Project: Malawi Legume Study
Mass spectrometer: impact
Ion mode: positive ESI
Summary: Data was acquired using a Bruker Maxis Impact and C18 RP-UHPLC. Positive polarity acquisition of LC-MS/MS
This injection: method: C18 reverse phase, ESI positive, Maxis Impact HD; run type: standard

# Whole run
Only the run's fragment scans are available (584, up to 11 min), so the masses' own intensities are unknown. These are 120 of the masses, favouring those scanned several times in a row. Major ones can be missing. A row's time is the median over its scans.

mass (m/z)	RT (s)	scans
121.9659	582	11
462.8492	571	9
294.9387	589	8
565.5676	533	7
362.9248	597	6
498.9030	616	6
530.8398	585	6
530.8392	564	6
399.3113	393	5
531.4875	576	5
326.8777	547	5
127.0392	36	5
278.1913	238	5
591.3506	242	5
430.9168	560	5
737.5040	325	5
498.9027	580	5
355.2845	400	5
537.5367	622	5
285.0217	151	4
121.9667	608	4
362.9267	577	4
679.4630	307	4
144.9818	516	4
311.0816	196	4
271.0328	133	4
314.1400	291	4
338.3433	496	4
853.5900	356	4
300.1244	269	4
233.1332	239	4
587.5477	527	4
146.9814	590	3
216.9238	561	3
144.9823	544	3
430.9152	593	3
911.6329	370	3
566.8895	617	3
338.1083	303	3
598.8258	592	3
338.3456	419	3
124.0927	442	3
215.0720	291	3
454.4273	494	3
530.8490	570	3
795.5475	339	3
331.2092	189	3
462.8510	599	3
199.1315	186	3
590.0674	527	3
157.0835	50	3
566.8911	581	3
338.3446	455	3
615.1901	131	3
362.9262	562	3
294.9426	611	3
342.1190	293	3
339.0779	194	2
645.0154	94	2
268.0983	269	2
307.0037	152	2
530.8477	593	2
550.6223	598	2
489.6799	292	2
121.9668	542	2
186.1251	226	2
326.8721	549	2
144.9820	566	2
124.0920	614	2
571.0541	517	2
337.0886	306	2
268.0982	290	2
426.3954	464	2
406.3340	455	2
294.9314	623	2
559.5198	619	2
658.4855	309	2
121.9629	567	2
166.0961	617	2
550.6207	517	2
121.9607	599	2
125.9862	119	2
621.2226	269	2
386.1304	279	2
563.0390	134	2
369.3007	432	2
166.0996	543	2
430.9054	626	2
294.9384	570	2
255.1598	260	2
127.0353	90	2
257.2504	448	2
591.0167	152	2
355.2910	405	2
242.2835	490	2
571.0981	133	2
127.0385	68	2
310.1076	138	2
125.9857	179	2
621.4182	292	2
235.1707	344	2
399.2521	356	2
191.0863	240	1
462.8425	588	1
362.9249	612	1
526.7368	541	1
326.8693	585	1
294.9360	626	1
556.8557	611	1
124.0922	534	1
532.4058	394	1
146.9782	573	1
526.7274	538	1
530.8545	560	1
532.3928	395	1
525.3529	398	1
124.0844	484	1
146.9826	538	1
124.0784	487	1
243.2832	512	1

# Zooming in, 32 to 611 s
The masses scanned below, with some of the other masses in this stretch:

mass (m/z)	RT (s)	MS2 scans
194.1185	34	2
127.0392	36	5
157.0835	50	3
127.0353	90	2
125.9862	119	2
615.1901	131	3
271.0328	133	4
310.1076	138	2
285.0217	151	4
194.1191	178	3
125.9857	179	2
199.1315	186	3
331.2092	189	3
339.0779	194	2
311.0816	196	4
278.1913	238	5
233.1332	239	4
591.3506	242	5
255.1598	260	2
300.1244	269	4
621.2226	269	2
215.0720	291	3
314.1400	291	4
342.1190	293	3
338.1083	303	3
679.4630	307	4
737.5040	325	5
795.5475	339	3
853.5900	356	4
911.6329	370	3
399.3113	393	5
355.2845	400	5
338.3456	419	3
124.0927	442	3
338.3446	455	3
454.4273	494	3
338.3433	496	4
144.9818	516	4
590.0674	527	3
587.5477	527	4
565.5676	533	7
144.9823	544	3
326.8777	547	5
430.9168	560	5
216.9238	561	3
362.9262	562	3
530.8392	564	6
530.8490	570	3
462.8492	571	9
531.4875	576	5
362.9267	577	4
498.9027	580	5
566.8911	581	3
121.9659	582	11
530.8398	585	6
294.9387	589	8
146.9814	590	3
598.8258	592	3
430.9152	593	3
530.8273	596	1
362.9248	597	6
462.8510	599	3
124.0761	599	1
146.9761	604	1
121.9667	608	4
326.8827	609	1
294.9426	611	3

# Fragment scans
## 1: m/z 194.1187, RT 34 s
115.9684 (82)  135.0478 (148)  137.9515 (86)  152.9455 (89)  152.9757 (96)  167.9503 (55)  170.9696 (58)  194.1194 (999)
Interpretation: Ion formula C11H16NO2+; adduct and structure open. A better scan would help confirm this.

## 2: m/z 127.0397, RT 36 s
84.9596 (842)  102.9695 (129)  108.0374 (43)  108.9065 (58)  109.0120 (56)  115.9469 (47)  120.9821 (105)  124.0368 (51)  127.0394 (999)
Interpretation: Best ion formula, uncertain: C6H7O3+. A better scan would help confirm this.

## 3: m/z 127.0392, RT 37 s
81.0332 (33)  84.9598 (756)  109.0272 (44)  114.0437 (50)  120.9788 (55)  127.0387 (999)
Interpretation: Best ion formula, uncertain: C6H7O3+.

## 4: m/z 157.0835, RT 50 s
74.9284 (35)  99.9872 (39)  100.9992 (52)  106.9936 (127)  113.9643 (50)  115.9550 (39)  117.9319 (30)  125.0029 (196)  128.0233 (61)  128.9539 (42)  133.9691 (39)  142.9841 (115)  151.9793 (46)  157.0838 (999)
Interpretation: Best ion formula, uncertain: C6H14NaO3+. The call may need more than this one scan.

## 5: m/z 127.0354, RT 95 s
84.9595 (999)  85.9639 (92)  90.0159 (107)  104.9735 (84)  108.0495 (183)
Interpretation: Likely inorganic or metal-containing ion. A better scan would help confirm this.

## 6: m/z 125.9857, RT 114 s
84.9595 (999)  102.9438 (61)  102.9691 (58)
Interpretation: Probably not a sample metabolite as such: calcium adduct ion, CaC3H4NO2+.

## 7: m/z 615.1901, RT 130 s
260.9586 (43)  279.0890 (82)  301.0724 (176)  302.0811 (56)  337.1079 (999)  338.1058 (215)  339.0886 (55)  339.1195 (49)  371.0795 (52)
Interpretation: Unknown.

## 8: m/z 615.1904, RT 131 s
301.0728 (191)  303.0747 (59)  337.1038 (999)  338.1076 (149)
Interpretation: Unassigned.

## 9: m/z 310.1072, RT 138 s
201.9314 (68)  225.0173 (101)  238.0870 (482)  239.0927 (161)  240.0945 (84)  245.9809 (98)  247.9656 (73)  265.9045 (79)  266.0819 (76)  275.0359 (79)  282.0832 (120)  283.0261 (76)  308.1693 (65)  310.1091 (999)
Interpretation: Likely formula C18H15NO4 ([M+H]+, ion C18H16NO4+).

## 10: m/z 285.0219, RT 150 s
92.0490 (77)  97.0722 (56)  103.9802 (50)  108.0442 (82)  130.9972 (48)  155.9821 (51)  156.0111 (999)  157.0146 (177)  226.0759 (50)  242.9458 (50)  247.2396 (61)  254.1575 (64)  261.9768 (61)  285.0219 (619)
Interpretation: [M+H]+ of C10H9ClN4O2S; best candidate, uncertain: Sulfachloropyridazine, Nc1ccc(S(=O)(=O)Nc2ccc(Cl)nn2)cc1. Class: Benzene and substituted derivatives.
Structure candidates for C10H9ClN4O2S [M+H]+, most likely first:
  Sulfachloropyridazine, Nc1ccc(S(=O)(=O)Nc2ccc(Cl)nn2)cc1 0.56
  Sulfaclozine, Nc1ccc(S(=O)(=O)Nc2cncc(Cl)n2)cc1 0.34
  sulfachlorpyrazine, Nc1ccc(S(=O)(=O)Nc2cnc(Cl)cn2)cc1 0.04
  other 0.06
Peaks:
  m/z 92.0490 C6H6N+
  m/z 103.9802 C2H2NO2S+
  m/z 108.0442 C6H6NO+
  m/z 156.0111 C6H6NO2S+
  m/z 285.0219 precursor

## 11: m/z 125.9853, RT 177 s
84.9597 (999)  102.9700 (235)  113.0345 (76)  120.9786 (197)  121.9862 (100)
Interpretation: Probably not a sample metabolite as such: calcium adduct ion, CaC3H4NO2+.

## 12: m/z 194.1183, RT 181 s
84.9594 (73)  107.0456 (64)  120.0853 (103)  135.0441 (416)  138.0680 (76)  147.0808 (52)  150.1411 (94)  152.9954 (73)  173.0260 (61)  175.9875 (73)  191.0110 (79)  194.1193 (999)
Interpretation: Best ion formula, uncertain: C11H16NO2+.

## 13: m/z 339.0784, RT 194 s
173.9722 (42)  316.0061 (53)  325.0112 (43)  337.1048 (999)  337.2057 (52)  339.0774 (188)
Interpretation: Best ion formula, uncertain: C13H15N4O5S+. A better scan would help confirm this. Some main peaks are unassigned, so the spectrum may be mixed.

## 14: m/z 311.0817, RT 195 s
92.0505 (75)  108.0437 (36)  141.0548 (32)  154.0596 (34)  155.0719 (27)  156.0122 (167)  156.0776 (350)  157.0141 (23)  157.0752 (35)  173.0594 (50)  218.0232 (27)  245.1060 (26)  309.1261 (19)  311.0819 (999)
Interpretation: [M+H]+ of C12H14N4O4S, probably Sulfadimethoxine, COc1cc(NS(=O)(=O)c2ccc(N)cc2)nc(OC)n1.
Structure candidates for C12H14N4O4S [M+H]+, most likely first:
  Sulfadimethoxine, COc1cc(NS(=O)(=O)c2ccc(N)cc2)nc(OC)n1 0.75
  sulphamoprine, COc1cc(OC)nc(NS(=O)(=O)c2ccc(N)cc2)n1 0.09
  Sulfadoxine, COc1ncnc(NS(=O)(=O)c2ccc(N)cc2)c1OC 0.05
  other 0.11
Peaks:
  m/z 92.0505 C6H6N+ (*c1ccc(N)cc1)
  m/z 108.0437 C6H6NO+
  m/z 141.0548 C7H9O3+
  m/z 156.0122 C6H6NO2S+ (*S(=O)(=O)c1ccc(N)cc1)
  m/z 156.0776 C6H10N3O2+ (*Nc1cc(OC)nc(OC)n1)
  m/z 157.0752 C10H9N2+
  m/z 218.0232 C6H8N3O4S+ (*S(=O)(=O)Nc1cc(OC)nc(OC)n1)
  m/z 311.0819 precursor

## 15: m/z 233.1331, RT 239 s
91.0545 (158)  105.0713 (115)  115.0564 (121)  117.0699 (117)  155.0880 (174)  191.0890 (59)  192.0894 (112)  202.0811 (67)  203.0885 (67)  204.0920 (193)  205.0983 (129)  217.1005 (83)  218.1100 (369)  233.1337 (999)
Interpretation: Best ion formula, uncertain: C18H17+.

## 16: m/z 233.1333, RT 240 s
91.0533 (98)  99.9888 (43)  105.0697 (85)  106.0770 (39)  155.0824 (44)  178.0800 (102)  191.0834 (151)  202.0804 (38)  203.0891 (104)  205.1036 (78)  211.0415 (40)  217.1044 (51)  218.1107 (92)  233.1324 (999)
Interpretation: Ion formula C18H17+; adduct and structure open. A better scan would help confirm this.

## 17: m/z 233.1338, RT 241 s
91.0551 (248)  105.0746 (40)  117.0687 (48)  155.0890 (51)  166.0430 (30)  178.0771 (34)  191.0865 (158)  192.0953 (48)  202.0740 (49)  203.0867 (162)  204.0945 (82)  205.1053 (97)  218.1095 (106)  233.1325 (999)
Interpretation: Ion formula C18H17+; adduct and structure open. A better scan would help confirm this.
Peaks:
  m/z 91.0551 C7H7+
  m/z 117.0687 C9H9+
  m/z 191.0865 C15H11+ (C3H6 lost)
  m/z 203.0867 C16H11+ (C2H6 lost)
  m/z 233.1325 precursor

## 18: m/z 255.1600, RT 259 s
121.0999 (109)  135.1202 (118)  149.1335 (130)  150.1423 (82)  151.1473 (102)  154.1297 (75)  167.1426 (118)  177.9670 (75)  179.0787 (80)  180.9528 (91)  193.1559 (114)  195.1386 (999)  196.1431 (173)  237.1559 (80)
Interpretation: Best ion formula, uncertain: C14H23O4+.
Peaks:
  m/z 149.1335 C11H17+
  m/z 151.1473 C11H19+
  m/z 167.1426 C11H19O+ (C3H4O3 lost)
  m/z 195.1386 C12H19O2+ (C2H4O2 lost)

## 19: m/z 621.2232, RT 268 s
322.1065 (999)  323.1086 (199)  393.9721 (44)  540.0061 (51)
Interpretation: Best ion formula, uncertain: C34H34N2NaO8+.

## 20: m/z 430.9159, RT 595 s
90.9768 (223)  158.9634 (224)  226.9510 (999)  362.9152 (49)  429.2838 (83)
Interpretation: Likely salt cluster ion.

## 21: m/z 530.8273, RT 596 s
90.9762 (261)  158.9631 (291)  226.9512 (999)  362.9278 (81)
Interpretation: Likely inorganic or metal-containing ion.

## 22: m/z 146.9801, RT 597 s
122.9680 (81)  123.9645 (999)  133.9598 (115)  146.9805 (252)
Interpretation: Likely inorganic or metal-containing ion.

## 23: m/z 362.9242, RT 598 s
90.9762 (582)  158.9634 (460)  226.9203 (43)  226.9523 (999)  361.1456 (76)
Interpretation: Likely salt cluster ion.

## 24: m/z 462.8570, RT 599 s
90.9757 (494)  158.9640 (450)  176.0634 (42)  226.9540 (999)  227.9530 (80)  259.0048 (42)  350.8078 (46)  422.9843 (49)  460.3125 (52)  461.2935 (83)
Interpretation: Likely inorganic or metal-containing ion.

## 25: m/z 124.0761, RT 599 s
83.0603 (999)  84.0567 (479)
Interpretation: Best ion formula, uncertain: C7H10NO+. A better scan would help confirm this.

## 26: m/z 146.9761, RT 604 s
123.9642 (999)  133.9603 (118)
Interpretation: Likely inorganic or metal-containing ion.

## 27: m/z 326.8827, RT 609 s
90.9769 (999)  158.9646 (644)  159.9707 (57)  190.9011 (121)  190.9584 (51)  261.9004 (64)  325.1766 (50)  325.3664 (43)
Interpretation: Likely inorganic or metal-containing ion.

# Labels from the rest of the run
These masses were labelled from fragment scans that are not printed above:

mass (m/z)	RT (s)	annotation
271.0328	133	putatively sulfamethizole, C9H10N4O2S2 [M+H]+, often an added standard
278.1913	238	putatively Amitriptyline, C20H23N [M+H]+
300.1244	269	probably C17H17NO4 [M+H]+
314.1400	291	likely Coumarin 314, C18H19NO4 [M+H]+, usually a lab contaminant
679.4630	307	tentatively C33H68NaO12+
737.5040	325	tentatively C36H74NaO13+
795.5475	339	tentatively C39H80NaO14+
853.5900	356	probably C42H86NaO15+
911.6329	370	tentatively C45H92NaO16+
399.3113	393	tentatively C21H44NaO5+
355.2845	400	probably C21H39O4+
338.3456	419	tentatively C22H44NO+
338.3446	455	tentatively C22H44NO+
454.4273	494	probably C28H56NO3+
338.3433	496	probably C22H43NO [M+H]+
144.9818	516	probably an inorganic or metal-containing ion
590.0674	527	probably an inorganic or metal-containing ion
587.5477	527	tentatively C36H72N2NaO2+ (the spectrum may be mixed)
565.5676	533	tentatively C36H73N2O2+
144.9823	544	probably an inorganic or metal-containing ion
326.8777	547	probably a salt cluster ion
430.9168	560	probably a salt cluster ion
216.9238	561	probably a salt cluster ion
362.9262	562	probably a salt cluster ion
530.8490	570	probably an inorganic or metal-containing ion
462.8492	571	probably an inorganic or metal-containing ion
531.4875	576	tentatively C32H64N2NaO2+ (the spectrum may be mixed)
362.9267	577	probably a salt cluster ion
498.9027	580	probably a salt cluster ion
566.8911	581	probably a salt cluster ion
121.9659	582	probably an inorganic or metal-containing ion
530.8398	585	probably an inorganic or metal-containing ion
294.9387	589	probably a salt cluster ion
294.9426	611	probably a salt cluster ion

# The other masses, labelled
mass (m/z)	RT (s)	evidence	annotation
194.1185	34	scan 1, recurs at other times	probably C11H16NO2+ (perhaps background, or a peak's tail)
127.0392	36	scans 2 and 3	tentatively C6H7O3+
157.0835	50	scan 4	tentatively C6H14NaO3+
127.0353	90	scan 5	probably an inorganic or metal-containing ion
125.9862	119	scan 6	probably a calcium adduct ion
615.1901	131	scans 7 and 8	unlabelled
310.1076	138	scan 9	probably C18H15NO4 [M+H]+
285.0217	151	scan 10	tentatively Sulfachloropyridazine, C10H9ClN4O2S [M+H]+, often an added standard
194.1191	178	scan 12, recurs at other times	tentatively C11H16NO2+ (perhaps background, or a peak's tail)
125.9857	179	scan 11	probably a calcium adduct ion
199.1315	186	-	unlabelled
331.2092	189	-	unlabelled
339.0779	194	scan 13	tentatively C13H15N4O5S+ (the spectrum may be mixed)
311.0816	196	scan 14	likely Sulfadimethoxine, C12H14N4O4S [M+H]+, often an added standard
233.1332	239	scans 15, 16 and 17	tentatively C18H17+
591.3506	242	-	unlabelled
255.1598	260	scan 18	tentatively C14H23O4+
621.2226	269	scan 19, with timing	probably [2M+Na]+ of the molecule that gives 300.1244 (C17H17NO4)
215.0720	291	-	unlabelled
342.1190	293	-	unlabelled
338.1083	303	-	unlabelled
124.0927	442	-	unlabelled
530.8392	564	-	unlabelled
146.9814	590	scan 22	probably an inorganic or metal-containing ion
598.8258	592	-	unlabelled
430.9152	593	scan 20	probably a salt cluster ion
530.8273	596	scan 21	probably an inorganic or metal-containing ion
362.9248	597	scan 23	probably a salt cluster ion
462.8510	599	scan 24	probably an inorganic or metal-containing ion
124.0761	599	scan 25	tentatively C7H10NO+
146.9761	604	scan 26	probably an inorganic or metal-containing ion
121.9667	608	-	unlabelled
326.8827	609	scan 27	probably an inorganic or metal-containing ion

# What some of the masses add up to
- At 269 s, 2 masses probably come from one molecule, C17H17NO4: 300.1244 [M+H]+ and 621.2226 [2M+Na]+.